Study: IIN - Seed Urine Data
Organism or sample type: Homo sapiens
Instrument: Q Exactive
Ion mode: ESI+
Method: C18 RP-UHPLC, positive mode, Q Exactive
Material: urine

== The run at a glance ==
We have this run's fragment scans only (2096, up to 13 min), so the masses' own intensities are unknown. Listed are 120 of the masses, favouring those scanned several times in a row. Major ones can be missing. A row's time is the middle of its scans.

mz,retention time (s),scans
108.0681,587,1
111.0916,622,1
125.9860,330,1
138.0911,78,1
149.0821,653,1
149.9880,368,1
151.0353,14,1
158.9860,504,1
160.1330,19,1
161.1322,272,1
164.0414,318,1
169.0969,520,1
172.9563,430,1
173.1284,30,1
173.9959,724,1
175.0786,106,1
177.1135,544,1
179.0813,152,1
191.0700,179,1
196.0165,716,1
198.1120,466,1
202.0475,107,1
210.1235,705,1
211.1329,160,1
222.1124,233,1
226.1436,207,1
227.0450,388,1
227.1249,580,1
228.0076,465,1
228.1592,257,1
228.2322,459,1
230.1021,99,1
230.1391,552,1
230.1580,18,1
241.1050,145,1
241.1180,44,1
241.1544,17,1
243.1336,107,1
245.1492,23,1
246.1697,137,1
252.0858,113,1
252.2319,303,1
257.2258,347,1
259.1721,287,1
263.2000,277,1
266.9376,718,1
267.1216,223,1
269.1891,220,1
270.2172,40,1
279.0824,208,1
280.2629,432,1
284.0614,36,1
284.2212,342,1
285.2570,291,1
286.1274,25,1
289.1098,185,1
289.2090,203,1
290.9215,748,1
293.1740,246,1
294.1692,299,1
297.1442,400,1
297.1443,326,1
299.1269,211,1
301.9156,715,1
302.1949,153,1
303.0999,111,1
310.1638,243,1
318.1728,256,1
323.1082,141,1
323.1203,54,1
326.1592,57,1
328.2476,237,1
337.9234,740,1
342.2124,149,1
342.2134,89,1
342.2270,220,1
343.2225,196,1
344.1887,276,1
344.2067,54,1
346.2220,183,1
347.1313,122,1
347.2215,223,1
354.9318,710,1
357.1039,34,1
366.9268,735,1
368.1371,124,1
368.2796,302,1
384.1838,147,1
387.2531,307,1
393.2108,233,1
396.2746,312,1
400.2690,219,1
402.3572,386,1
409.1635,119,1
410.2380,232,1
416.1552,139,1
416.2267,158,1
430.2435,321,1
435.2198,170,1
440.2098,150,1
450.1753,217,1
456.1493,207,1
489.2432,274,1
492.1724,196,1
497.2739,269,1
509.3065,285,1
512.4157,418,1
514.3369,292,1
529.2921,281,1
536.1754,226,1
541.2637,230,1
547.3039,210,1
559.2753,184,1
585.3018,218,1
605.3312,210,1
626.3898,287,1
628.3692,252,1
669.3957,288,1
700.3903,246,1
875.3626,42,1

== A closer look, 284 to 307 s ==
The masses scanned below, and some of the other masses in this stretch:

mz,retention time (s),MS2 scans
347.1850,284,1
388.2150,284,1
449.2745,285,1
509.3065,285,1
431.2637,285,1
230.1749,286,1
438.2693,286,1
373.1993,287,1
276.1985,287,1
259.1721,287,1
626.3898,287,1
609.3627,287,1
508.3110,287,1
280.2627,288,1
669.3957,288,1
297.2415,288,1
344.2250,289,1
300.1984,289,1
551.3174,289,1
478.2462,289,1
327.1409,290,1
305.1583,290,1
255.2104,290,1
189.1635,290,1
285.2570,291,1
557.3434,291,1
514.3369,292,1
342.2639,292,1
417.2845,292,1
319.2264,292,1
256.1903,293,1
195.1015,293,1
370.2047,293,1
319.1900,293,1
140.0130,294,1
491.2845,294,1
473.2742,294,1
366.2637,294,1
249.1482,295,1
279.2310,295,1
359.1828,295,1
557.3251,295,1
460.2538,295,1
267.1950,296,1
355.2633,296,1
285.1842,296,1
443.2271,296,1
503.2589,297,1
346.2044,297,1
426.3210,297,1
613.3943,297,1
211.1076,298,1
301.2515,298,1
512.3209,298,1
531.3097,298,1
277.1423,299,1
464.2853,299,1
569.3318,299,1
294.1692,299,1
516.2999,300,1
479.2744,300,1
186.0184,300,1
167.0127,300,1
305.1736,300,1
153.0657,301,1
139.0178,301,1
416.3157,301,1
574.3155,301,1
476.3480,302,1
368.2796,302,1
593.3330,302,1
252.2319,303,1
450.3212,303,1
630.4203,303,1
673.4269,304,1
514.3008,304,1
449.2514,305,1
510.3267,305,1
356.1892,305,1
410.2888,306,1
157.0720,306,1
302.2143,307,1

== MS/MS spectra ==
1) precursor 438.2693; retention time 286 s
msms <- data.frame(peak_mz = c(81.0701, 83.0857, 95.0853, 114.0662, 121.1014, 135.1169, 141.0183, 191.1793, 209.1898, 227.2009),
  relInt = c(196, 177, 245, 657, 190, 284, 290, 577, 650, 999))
Ion C20H40NO9+, likely [M+NH4]+ of C20H36O9; structure open. Class: Fatty Acyls.
Annotated peaks: 81.0701 C6H9+; 83.0857 C6H11+; 95.0853 C7H11+; 121.1014 C9H13+; 135.1169 C10H15+; 141.0183 C6H5O4+; 191.1793 C14H23+; 209.1898 C14H25O+; 227.2009 C14H27O2+

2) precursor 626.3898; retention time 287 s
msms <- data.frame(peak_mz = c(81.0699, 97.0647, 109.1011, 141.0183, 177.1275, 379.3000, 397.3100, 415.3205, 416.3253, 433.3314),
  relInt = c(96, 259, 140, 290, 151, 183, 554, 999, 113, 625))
Ion C33H56NO10+, likely [M+NH4]+ of C33H52O10; structure open. Class: Steroids and steroid derivatives.
Annotated peaks: 81.0699 C6H9+; 97.0647 C6H9O+; 109.1011 C8H13+; 141.0183 C6H5O4+; 177.1275 C12H17O+; 397.3100 C27H41O2+; 415.3205 C27H43O3+; 433.3314 C27H45O4+

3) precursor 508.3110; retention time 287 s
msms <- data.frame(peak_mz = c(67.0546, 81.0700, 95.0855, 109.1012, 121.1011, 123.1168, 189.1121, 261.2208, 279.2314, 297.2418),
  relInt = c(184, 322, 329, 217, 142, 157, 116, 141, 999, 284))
Ion C24H46NO10+, likely [M+NH4]+ of C24H42O10; structure open. Class: Fatty Acyls.
Annotated peaks: 67.0546 C5H7+; 81.0700 C6H9+; 95.0855 C7H11+; 109.1012 C8H13+; 121.1011 C9H13+; 123.1168 C9H15+; 189.1121 C9H17O4+; 261.2208 C18H29O+; 279.2314 C18H31O2+; 297.2418 C18H33O3+
Candidates for C24H42O10 [M+NH4]+, with the chance of each: 12-Hydroxy-13-O-glucuronoside-octadec-9Z-enoate, CCCCCC(O)C(CC=CCCCCCCCC(=O)O)OC1OC(C(=O)O)C(O)C(O)C1O (0.11); 12-O-Glucuronoside-13-hydroxyoctadec-9Z-enoate, CCCCCC(OC1OC(C(=O)O)C(O)C(O)C1O)C(O)CC=CCCCCCCCC(=O)O (0.11); 9-Hydroxy-10-O-glucuronoside-12Z-octadecenoate, CCCCCC=CCC(OC1OC(C(=O)O)C(O)C(O)C1O)C(O)CCCCCCCC(=O)O (0.06); 10-Hydroxy-octadec-12Z-enoate-9-glucuronide, CCCCCC=CCC(O)C(CCCCCCCC(=O)O)OC1OC(C(=O)O)C(O)C(O)C1O (0.04); something else (0.68)

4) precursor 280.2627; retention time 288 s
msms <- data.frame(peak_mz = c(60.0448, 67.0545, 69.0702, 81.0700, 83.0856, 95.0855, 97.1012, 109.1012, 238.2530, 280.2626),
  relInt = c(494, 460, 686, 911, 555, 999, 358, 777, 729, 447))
Ion C18H34NO+, likely [M+H]+ of C18H33NO; structure open.
Annotated peaks: 60.0448 C2H6NO+; 67.0545 C5H7+; 69.0702 C5H9+; 81.0700 C6H9+; 83.0856 C6H11+; 95.0855 C7H11+; 97.1012 C7H13+; 109.1012 C8H13+; 238.2530 C16H32N+; 280.2626 precursor

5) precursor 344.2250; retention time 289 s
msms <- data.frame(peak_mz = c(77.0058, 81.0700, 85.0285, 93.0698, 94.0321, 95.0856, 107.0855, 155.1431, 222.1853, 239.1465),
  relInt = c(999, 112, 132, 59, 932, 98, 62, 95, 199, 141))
The ion is C18H34NO3S+.
Annotated peaks: 77.0058 C2H5OS+; 81.0700 C6H9+; 85.0285 C4H5O2+; 93.0698 C7H9+; 94.0321 C2H8NOS+; 95.0856 C7H11+; 107.0855 C8H11+; 155.1431 C10H19O+; 222.1853 C14H24NO+; 239.1465 C14H23OS+

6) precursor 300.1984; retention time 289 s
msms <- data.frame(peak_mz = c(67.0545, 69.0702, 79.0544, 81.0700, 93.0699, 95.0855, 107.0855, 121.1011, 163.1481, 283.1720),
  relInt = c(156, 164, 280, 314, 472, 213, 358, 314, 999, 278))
The ion is C16H30NO2S+.
Annotated peaks: 67.0545 C5H7+; 69.0702 C5H9+; 79.0544 C6H7+; 81.0700 C6H9+; 93.0699 C7H9+; 95.0855 C7H11+; 107.0855 C8H11+; 121.1011 C9H13+; 163.1481 C12H19+; 283.1720 C16H27O2S+

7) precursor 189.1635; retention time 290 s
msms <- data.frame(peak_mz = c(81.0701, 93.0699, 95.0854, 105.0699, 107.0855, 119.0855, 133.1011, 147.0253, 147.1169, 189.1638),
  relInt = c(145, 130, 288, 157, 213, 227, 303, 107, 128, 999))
The ion is C14H21+. May be an in-source fragment.
Annotated peaks: 81.0701 C6H9+; 93.0699 C7H9+; 95.0854 C7H11+; 105.0699 C8H9+; 107.0855 C8H11+; 119.0855 C9H11+; 133.1011 C10H13+; 147.1169 C11H15+; 189.1638 precursor

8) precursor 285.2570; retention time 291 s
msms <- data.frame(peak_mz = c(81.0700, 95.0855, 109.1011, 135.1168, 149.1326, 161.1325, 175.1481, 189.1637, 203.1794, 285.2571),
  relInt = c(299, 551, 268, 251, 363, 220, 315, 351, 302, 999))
The ion is C21H33+. Class: Steroids and steroid derivatives.
Annotated peaks: 81.0700 C6H9+; 95.0855 C7H11+; 109.1011 C8H13+; 135.1168 C10H15+; 149.1326 C11H17+; 161.1325 C12H17+; 175.1481 C13H19+; 189.1637 C14H21+; 203.1794 C15H23+; 285.2571 precursor

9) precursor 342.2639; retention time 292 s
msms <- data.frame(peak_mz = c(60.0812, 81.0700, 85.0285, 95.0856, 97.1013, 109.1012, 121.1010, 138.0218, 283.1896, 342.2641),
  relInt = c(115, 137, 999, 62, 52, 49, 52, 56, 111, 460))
Level 3: CAR 12:1 | C19H35NO4 | [M+H]+.
Annotated peaks: 60.0812 C3H10N+; 81.0700 C6H9+; 85.0285 C4H5O2+; 95.0856 C7H11+; 97.1013 C7H13+; 109.1012 C8H13+; 121.1010 C9H13+; 283.1896 C16H27O4+; 342.2641 precursor

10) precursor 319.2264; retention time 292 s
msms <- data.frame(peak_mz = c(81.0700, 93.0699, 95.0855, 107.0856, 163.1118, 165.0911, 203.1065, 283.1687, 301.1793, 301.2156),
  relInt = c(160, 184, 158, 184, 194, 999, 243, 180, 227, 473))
The ion is C20H31O3+.
Annotated peaks: 81.0700 C6H9+; 93.0699 C7H9+; 95.0855 C7H11+; 107.0856 C8H11+; 163.1118 C11H15O+; 165.0911 C10H13O2+; 203.1065 C13H15O2+; 301.2156 C20H29O2+
Candidates for C20H32O4 [M+H-H2O]+, with the chance of each: CC1(C(=O)O)CCCC2(C)C3CCC4CC3(CCC12)CC4(O)CO (0.24); something else (0.76)

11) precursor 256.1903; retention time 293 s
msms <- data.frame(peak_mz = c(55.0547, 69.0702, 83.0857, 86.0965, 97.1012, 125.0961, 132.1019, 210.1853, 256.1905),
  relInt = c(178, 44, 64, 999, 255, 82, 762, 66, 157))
Ion C14H26NO3+, likely [M+H]+ of C14H25NO3; structure open. Class: Carboxylic acids and derivatives.
Annotated peaks: 55.0547 C4H7+; 69.0702 C5H9+; 83.0857 C6H11+; 86.0965 C5H12N+; 97.1012 C7H13+; 125.0961 C8H13O+; 132.1019 C6H14NO2+; 210.1853 C13H24NO+; 256.1905 precursor

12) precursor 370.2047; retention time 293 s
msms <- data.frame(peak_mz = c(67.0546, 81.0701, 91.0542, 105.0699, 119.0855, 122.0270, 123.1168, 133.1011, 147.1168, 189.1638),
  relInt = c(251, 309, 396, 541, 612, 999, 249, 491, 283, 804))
Ion C19H32NO4S+, likely [M+H]+ of C19H31NO4S; structure open.
Annotated peaks: 67.0546 C5H7+; 81.0701 C6H9+; 91.0542 C7H7+; 105.0699 C8H9+; 119.0855 C9H11+; 122.0270 C3H8NO2S+; 123.1168 C9H15+; 133.1011 C10H13+; 147.1168 C11H15+; 189.1638 C14H21+
Candidates for C19H31NO4S [M+H]+, with the chance of each: CCCCCCCC=CC=CC=CC(CC(=O)O)SCC(N)C(=O)O (in silico) (0.14); something else (0.86)

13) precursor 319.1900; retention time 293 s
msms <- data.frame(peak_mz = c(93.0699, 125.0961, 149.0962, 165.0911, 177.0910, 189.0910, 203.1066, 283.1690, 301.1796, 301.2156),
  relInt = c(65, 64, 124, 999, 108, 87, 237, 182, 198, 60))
The ion is C19H27O4+.
Annotated peaks: 93.0699 C7H9+; 125.0961 C8H13O+; 149.0962 C10H13O+; 165.0911 C10H13O2+; 177.0910 C11H13O2+; 189.0910 C12H13O2+; 203.1066 C13H15O2+; 283.1690 C19H23O2+; 301.1796 C19H25O3+

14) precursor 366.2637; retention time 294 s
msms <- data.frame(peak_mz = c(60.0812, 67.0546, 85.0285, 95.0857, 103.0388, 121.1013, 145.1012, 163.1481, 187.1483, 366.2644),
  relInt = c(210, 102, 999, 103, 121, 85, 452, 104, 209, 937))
[M+H]+ of CAR 14:3, C21H35NO4 (rule-based lipid annotation).
Annotated peaks: 60.0812 C3H10N+; 67.0546 C5H7+; 85.0285 C4H5O2+; 95.0857 C7H11+; 103.0388 C4H7O3+; 121.1013 C9H13+; 145.1012 C11H13+; 163.1481 C12H19+; 187.1483 C14H19+; 366.2644 precursor

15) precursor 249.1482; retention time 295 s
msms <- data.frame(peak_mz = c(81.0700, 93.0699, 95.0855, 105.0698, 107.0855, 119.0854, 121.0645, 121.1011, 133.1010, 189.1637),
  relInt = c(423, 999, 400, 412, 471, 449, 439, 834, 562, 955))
The ion is C15H21O3+.
Annotated peaks: 81.0700 C6H9+; 93.0699 C7H9+; 95.0855 C7H11+; 105.0698 C8H9+; 107.0855 C8H11+; 119.0854 C9H11+; 121.0645 C8H9O+; 121.1011 C9H13+; 133.1010 C10H13+

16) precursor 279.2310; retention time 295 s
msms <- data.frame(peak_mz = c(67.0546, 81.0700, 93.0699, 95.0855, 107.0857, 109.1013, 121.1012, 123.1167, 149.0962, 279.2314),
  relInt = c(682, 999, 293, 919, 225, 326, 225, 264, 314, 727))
The ion is C18H31O2+. Class: Fatty Acyls.
Annotated peaks: 67.0546 C5H7+; 81.0700 C6H9+; 93.0699 C7H9+; 95.0855 C7H11+; 107.0857 C8H11+; 109.1013 C8H13+; 121.1012 C9H13+; 123.1167 C9H15+; 149.0962 C10H13O+; 279.2314 precursor

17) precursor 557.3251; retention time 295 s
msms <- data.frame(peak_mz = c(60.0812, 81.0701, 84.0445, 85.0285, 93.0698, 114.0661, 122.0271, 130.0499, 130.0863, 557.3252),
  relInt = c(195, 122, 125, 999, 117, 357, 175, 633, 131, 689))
Low-mass fragments fit 130.0863 C6H12NO2+, 130.0499 C5H8NO3+, 114.0661 C4H8N3O+, 93.0698 C7H9+, 85.0285 C4H5O2+, 84.0445 C4H6NO+, 81.0701 C6H9+, 60.0812 C3H10N+. Often a marker: 85.0285 (the acylcarnitine marker); isomers are possible. No confident formula. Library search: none.

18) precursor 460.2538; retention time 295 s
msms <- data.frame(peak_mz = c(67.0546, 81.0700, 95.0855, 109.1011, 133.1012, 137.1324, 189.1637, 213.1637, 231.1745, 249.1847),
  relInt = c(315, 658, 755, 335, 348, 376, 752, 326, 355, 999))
The ion is C22H38NO9+.
Annotated peaks: 67.0546 C5H7+; 81.0700 C6H9+; 95.0855 C7H11+; 109.1011 C8H13+; 133.1012 C10H13+; 137.1324 C10H17+; 189.1637 C14H21+; 213.1637 C16H21+; 231.1745 C16H23O+; 249.1847 C16H25O2+

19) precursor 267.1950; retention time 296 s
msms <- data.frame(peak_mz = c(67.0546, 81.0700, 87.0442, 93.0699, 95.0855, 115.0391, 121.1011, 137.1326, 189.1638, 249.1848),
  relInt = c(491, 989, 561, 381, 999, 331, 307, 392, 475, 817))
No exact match. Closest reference: FA 17:2;O ([M+H-H2O]+ 265.2162), shifted by +1.9793 (+O -CH2). Ion formula C16H27O3+. Treat the relationship as a lead only.
Annotated peaks: 67.0546 C5H7+; 81.0700 C6H9+; 87.0442 C4H7O2+; 93.0699 C7H9+; 95.0855 C7H11+; 121.1011 C9H13+; 137.1326 C10H17+

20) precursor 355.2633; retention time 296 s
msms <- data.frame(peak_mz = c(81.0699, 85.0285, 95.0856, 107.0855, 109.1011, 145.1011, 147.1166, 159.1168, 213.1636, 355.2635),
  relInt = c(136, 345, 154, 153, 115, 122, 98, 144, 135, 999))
The ion is C24H35O2+. Class: Steroids and steroid derivatives.
Annotated peaks: 81.0699 C6H9+; 85.0285 C4H5O2+; 95.0856 C7H11+; 107.0855 C8H11+; 109.1011 C8H13+; 145.1011 C11H13+; 147.1166 C11H15+; 159.1168 C12H15+; 213.1636 C16H21+; 355.2635 precursor

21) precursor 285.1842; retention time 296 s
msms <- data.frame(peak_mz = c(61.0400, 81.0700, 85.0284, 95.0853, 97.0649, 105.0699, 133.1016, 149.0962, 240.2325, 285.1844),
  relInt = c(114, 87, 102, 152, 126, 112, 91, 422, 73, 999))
Ion C19H25O2+, likely [M+H]+ of C19H24O2; structure open.
Annotated peaks: 81.0700 C6H9+; 85.0284 C4H5O2+; 95.0853 C7H11+; 97.0649 C6H9O+; 105.0699 C8H9+; 133.1016 C10H13+; 149.0962 C10H13O+; 285.1844 precursor

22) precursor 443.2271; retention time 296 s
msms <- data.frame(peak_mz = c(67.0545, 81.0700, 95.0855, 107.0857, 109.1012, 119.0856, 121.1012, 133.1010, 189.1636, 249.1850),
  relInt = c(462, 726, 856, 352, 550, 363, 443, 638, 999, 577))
Ion C22H35O9+, likely [M+H]+ of C22H34O9; structure open.
Annotated peaks: 67.0545 C5H7+; 81.0700 C6H9+; 95.0855 C7H11+; 107.0857 C8H11+; 109.1012 C8H13+; 119.0856 C9H11+; 121.1012 C9H13+; 133.1010 C10H13+; 189.1636 C14H21+; 249.1850 C16H25O2+

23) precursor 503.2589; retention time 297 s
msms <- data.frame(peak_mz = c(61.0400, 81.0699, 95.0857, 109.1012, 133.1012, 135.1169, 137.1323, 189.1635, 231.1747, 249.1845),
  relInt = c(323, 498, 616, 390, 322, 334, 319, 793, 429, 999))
Tentative formulas, best first: C23H39N2O10+, score 0.65. Assuming C23H39N2O10+: assigned product ions: 249.1845 C16H25O2+, 231.1747 C16H23O+, 189.1635 C14H21+, 137.1323 C10H17+, 135.1169 C10H15+, 133.1012 C10H13+, 109.1012 C8H13+, 95.0857 C7H11+, 81.0699 C6H9+. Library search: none.

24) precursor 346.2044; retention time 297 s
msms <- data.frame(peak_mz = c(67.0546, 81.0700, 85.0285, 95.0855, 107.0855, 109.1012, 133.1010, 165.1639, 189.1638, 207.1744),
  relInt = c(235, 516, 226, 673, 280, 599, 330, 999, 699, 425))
The ion is C17H32NO4S+.
Annotated peaks: 67.0546 C5H7+; 81.0700 C6H9+; 85.0285 C4H5O2+; 95.0855 C7H11+; 107.0855 C8H11+; 109.1012 C8H13+; 133.1010 C10H13+; 165.1639 C12H21+; 189.1638 C14H21+; 207.1744 C14H23O+

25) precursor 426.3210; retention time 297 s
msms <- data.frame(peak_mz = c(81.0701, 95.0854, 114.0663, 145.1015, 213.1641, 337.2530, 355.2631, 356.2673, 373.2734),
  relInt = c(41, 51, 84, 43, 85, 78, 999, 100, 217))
Tentative: cholic acid (C24H40O5, [M+NH4]+), CC(CCC(=O)O)C1CCC2C3C(O)CC4CC(O)CCC4(C)C3CC(O)C12C, or a close isomer. Belongs to Steroids and steroid derivatives.
Annotated peaks: 81.0701 C6H9+; 95.0854 C7H11+; 145.1015 C11H13+; 213.1641 C16H21+; 337.2530 C24H33O+; 355.2631 C24H35O2+; 373.2734 C24H37O3+

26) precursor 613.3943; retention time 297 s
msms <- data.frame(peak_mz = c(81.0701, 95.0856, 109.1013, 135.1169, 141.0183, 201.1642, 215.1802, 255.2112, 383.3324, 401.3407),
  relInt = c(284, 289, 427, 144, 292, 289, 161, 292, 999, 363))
Ion C33H57O10+, likely [M+H]+ of C33H56O10; structure open. Class: Steroids and steroid derivatives.
Annotated peaks: 81.0701 C6H9+; 95.0856 C7H11+; 109.1013 C8H13+; 135.1169 C10H15+; 141.0183 C6H5O4+; 201.1642 C15H21+; 215.1802 C16H23+; 255.2112 C19H27+; 383.3324 C27H43O+; 401.3407 C27H45O2+

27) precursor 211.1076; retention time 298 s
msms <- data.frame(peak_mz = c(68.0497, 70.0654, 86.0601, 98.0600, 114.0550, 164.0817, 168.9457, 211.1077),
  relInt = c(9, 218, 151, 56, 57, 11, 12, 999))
[M+H]+ of C10H14N2O3; a weak lead is Cyclic-Pro-hyp, O=C1C2CC(O)CN2C(=O)C2CCCN12 or something close to it. Class: Carboxylic acids and derivatives.
Annotated peaks: 68.0497 C4H6N+; 70.0654 C4H8N+; 86.0601 C4H8NO+; 98.0600 C5H8NO+; 114.0550 C5H8NO2+; 211.1077 precursor

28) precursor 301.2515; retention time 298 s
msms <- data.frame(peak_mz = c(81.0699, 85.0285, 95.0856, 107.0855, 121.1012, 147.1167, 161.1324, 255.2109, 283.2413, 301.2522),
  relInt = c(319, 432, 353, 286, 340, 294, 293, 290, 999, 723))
The ion is C21H33O+. Class: Steroids and steroid derivatives.
Annotated peaks: 81.0699 C6H9+; 95.0856 C7H11+; 107.0855 C8H11+; 121.1012 C9H13+; 147.1167 C11H15+; 161.1324 C12H17+; 255.2109 C19H27+; 283.2413 C21H31+; 301.2522 precursor

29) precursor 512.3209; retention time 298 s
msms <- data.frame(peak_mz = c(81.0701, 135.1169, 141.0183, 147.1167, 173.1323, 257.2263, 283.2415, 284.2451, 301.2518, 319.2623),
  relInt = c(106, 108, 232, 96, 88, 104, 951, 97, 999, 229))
Ion C27H46NO8+, likely [M+NH4]+ of C27H42O8; structure open. Class: Steroids and steroid derivatives.
Annotated peaks: 81.0701 C6H9+; 135.1169 C10H15+; 141.0183 C6H5O4+; 147.1167 C11H15+; 173.1323 C13H17+; 257.2263 C19H29+; 283.2415 C21H31+; 301.2518 C21H33O+; 319.2623 C21H35O2+
Candidates for C27H42O8 [M+NH4]+, with the chance of each: CC(=O)C1CCC2C3CCC4CC(OC5OC(C(=O)O)C(O)C(O)C5O)CCC4(C)C3CCC12C (in silico) (0.19); something else (0.81)

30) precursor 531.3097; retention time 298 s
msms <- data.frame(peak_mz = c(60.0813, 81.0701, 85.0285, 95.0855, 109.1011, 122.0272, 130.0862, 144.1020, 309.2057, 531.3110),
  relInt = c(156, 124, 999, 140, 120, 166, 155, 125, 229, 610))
Tentative formulas, best first: C26H47N2O7S+, score 0.68. Assuming C26H47N2O7S+: assigned ions: 309.2057 C18H29O4+, 144.1020 C7H14NO2+, 130.0862 C6H12NO2+, 122.0272 C3H8NO2S+, 109.1011 C8H13+, 95.0855 C7H11+, 85.0285 C4H5O2+, 81.0701 C6H9+, 60.0813 C3H10N+. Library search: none.

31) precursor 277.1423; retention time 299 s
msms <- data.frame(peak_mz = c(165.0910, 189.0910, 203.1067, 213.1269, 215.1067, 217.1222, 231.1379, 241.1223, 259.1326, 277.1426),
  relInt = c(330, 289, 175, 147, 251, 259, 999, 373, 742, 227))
The ion is C16H21O4+.
Annotated peaks: 165.0910 C10H13O2+; 189.0910 C12H13O2+; 203.1067 C13H15O2+; 213.1269 C15H17O+; 215.1067 C14H15O2+; 217.1222 C14H17O2+; 231.1379 C15H19O2+; 241.1223 C16H17O2+; 259.1326 C16H19O3+; 277.1426 precursor

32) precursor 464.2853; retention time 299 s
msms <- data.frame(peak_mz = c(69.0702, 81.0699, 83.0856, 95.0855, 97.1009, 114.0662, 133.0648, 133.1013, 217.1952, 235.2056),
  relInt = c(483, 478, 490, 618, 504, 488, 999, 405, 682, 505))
Ion C22H42NO9+, likely [M+NH4]+ of C22H38O9; structure open.
Annotated peaks: 69.0702 C5H9+; 81.0699 C6H9+; 83.0856 C6H11+; 95.0855 C7H11+; 97.1009 C7H13+; 133.0648 C9H9O+; 133.1013 C10H13+; 217.1952 C16H25+; 235.2056 C16H27O+

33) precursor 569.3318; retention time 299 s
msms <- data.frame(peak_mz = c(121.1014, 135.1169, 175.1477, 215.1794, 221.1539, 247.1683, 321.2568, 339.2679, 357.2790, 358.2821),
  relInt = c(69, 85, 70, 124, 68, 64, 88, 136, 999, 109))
[M+H]+ of C30H48O10; probably CC(CCC(=O)O)C1CCC2C3C(O)CC4CC(OC5OC(C(=O)O)C(O)C(O)C5O)CCC4(C)C3CCC12C or a near isomer. Class: Steroids and steroid derivatives.
Annotated peaks: 121.1014 C9H13+; 135.1169 C10H15+; 175.1477 C13H19+; 215.1794 C16H23+; 221.1539 C14H21O2+; 247.1683 C16H23O2+; 339.2679 C24H35O+; 357.2790 C24H37O2+

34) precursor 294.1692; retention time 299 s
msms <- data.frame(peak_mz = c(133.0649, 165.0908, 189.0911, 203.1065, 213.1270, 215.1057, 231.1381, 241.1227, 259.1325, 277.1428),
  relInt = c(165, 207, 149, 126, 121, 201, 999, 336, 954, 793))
Ion C16H24NO4+, likely [M+NH4]+ of C16H20O4; structure open.
Annotated peaks: 133.0649 C9H9O+; 165.0908 C10H13O2+; 189.0911 C12H13O2+; 203.1065 C13H15O2+; 213.1270 C15H17O+; 215.1057 C14H15O2+; 231.1381 C15H19O2+; 241.1227 C16H17O2+; 259.1325 C16H19O3+; 277.1428 C16H21O4+
Candidates for C16H20O4 [M+NH4]+, with the chance of each: CC1=C(C)C(=O)C(CCC2(C)CCC(=O)O2)=C(C)C1=O (0.24); CC(=CCC1=C(C)C(=O)C(C)=C(C)C1=O)CCC(=O)O (0.16); something else (0.60)

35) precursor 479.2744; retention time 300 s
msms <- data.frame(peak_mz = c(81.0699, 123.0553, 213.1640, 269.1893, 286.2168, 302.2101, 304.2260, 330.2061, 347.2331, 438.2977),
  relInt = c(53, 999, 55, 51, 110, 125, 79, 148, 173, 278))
Ion formula probably C25H39N2O7+.
Annotated peaks: 81.0699 C6H9+; 123.0553 C6H7N2O+; 213.1640 C16H21+; 269.1893 C19H25O+; 286.2168 C19H28NO+; 302.2101 C19H28NO2+; 304.2260 C19H30NO2+; 330.2061 C20H28NO3+; 347.2331 C20H31N2O3+

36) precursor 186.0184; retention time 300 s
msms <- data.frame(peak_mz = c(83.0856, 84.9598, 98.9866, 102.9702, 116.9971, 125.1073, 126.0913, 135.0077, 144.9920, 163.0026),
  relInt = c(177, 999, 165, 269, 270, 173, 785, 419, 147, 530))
No confident formula. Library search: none.

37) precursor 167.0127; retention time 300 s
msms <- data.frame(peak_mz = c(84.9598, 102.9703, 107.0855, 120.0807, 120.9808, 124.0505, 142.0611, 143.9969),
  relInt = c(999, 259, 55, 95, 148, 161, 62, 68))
Likely inorganic or metal-containing ion. This scan alone may not settle the call.

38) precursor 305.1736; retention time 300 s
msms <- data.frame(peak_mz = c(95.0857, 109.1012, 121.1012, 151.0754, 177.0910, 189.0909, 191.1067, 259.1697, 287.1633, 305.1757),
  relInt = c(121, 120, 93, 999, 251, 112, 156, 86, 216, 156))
The ion is C18H25O4+. Class: Benzopyrans.
Annotated peaks: 95.0857 C7H11+; 109.1012 C8H13+; 121.1012 C9H13+; 151.0754 C9H11O2+; 177.0910 C11H13O2+; 189.0909 C12H13O2+; 191.1067 C12H15O2+; 259.1697 C17H23O2+; 287.1633 C18H23O3+; 305.1757 precursor

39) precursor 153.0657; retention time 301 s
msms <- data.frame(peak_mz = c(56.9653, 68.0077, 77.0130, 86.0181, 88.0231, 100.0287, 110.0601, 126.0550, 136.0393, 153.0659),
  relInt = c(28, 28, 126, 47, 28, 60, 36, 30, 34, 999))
Likely N1-Methyl-2-pyridone-5-carboxamide, Cn1cc(C(N)=O)ccc1=O (C7H8N2O2, [M+H]+).
Annotated peaks: 77.0130 C4HN2+; 110.0601 C6H8NO+; 126.0550 C6H8NO2+; 136.0393 C7H6NO2+; 153.0659 precursor
Candidates for C7H8N2O2 [M+H]+, with the chance of each: N1-Methyl-2-pyridone-5-carboxamide, Cn1cc(C(N)=O)ccc1=O (0.86); something else (0.14)

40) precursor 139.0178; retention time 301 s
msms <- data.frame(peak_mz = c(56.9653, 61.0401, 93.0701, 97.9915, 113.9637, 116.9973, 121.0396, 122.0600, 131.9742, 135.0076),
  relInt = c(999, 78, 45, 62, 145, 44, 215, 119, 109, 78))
Reads as calcium adduct ion (CaC4H7N2O+). This scan alone may not settle the call.

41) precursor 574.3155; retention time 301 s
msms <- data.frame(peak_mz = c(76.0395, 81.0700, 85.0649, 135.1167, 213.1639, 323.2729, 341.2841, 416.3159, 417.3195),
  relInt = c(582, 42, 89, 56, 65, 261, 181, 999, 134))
Tentative formulas, best first: C35H44NO6+, score 0.56. Assuming C35H44NO6+: fragment formulas: 341.2841 C24H37O+, 323.2729 C24H35+, 213.1639 C16H21+, 135.1167 C10H15+, 85.0649 C5H9O+, 81.0700 C6H9+, 76.0395 C2H6NO2+. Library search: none.

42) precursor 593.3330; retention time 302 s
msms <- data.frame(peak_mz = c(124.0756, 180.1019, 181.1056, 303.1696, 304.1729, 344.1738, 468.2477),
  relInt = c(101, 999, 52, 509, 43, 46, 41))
[M+H]+ of C33H44N4O6; best candidate, uncertain: Urobilinogen, CCC1=C(C)C(Cc2[nH]c(Cc3[nH]c(CC4NC(=O)C(C)=C4CC)c(C)c3CCC(=O)O)c(CCC(=O)O)c2C)NC1=O. Class: Tetrapyrroles and derivatives.
Annotated peaks: 124.0756 C7H10NO+; 180.1019 C10H14NO2+; 303.1696 C17H23N2O3+; 468.2477 C26H34N3O5+
Candidates for C33H44N4O6 [M+H]+, with the chance of each: Urobilinogen, CCC1=C(C)C(Cc2[nH]c(Cc3[nH]c(CC4NC(=O)C(C)=C4CC)c(C)c3CCC(=O)O)c(CCC(=O)O)c2C)NC1=O (0.70); CCC1=C(C)C(Cc2[nH]c(Cc3[nH]c(CC4NC(=O)C(CC)=C4C)c(C)c3CCC(=O)O)c(CCC(=O)O)c2C)NC1=O (0.06); something else (0.24)

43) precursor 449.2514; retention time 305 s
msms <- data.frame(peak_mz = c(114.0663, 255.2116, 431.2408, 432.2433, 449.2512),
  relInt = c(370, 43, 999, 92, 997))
Ion C23H38NaO7+, likely [M+Na]+ of C23H38O7; structure open.
Annotated peaks: 255.2116 C19H27+; 431.2408 C23H36NaO6+; 449.2512 precursor
Candidates for C23H38O7 [M+Na]+, with the chance of each: CCCCCC(O)C=CC1C2CC(OO2)C1CC=CCCCC(=O)OCC(O)CO (0.10); 2-glyceryl-prostaglandin H2, CCCCCC(O)C=CC1C2CC(OO2)C1CC=CCCCC(=O)OC(CO)CO (0.07); Prostaglandin E2-1-glyceryl ester, CCCCCC(O)C=CC1C(O)CC(=O)C1CC=CCCCC(=O)OCC(O)CO (0.05); something else (0.78)

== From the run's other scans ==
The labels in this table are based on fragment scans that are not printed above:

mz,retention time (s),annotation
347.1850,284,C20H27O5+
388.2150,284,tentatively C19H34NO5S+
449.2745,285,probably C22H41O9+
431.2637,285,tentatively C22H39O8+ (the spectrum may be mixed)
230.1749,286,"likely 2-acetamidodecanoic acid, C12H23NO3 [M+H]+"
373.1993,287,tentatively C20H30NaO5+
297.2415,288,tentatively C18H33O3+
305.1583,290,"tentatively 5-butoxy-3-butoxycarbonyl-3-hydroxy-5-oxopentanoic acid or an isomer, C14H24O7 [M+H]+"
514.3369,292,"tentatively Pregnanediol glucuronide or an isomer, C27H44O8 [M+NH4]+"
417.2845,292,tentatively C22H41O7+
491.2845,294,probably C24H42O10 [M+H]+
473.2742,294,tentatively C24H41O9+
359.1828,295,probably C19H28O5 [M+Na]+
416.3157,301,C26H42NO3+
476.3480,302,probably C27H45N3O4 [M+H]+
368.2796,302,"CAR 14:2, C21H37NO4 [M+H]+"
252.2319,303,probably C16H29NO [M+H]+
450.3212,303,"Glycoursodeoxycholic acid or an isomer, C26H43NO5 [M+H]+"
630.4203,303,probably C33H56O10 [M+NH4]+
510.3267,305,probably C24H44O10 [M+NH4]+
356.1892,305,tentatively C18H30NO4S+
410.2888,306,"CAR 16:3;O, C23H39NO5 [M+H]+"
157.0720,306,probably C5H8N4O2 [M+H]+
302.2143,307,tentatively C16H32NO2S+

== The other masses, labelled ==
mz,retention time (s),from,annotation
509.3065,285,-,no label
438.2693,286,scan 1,probably C20H36O9 [M+NH4]+
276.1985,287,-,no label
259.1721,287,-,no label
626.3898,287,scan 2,probably C33H52O10 [M+NH4]+
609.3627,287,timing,probably [M+H]+ of the molecule that gives 626.3898 (C33H52O10)
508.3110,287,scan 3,probably C24H42O10 [M+NH4]+
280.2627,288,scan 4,probably C18H33NO [M+H]+
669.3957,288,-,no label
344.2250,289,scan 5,C18H34NO3S+
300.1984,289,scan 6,C16H30NO2S+
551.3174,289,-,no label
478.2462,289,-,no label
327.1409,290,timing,probably [M+Na]+ of the molecule that gives 305.1583 (C14H24O7)
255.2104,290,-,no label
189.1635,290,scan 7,C14H21+
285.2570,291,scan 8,C21H33+
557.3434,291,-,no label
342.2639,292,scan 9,"CAR 12:1, C19H35NO4 [M+H]+"
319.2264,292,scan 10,C20H31O3+
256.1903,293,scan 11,probably C14H25NO3 [M+H]+
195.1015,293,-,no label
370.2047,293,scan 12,probably C19H31NO4S [M+H]+
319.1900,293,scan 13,C19H27O4+
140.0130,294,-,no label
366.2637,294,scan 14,"CAR 14:3, C21H35NO4 [M+H]+"
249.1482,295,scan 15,C15H21O3+
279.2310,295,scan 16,C18H31O2+
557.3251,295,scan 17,no label
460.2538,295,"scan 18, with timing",probably [M+NH4]+ of the molecule that gives 443.2271 (C22H34O9)
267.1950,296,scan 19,C16H27O3+
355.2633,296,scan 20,C24H35O2+
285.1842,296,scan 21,probably C19H24O2 [M+H]+
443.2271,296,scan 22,probably C22H34O9 [M+H]+
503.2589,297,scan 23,no label
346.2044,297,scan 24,C17H32NO4S+
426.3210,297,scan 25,"tentatively cholic acid or an isomer, C24H40O5 [M+NH4]+"
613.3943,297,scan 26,probably C33H56O10 [M+H]+
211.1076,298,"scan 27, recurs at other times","tentatively Cyclic-Pro-hyp or an isomer, C10H14N2O3 [M+H]+ (perhaps background, or a peak's tail)"
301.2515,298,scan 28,C21H33O+
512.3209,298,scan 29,probably C27H42O8 [M+NH4]+
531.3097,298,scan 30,no label
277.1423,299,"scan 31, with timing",probably [M+H]+ of the molecule that gives 294.1692 (C16H20O4)
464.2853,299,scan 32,probably C22H38O9 [M+NH4]+
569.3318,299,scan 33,"likely CC(CCC(=O)O)C1CCC2C3C(O)CC4CC(OC5OC(C(=O)O)C(O)C(O)C5O)CCC4(C)C3CCC12C or an isomer, C30H48O10 [M+H]+"
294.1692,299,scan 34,probably C16H20O4 [M+NH4]+
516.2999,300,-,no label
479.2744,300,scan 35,tentatively C25H39N2O7+
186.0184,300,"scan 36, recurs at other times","no label (perhaps background, or a peak's tail)"
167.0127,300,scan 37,probably an inorganic or metal-containing ion
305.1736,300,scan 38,C18H25O4+
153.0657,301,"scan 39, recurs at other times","likely N1-Methyl-2-pyridone-5-carboxamide, C7H8N2O2 [M+H]+ (perhaps background, or a peak's tail)"
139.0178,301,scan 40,probably a calcium adduct ion
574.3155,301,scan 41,no label
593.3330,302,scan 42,"tentatively Urobilinogen, C33H44N4O6 [M+H]+"
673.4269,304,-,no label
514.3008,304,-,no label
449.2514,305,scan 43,probably C23H38O7 [M+Na]+

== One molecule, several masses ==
- At 287 s, 2 masses probably come from one molecule, C33H52O10: 626.3898 [M+NH4]+ and 609.3627 [M+H]+.
- At 290 s, 2 masses probably come from one molecule, tentatively 5-butoxy-3-butoxycarbonyl-3-hydroxy-5-oxopentanoic acid or an isomer (C14H24O7): 305.1583 [M+H]+ and 327.1409 [M+Na]+.
- At 296 s, 2 masses probably come from one molecule, C22H34O9: 443.2271 [M+H]+ and 460.2538 [M+NH4]+.
- At 299 s, 2 masses probably come from one molecule, C16H20O4: 294.1692 [M+NH4]+ and 277.1423 [M+H]+.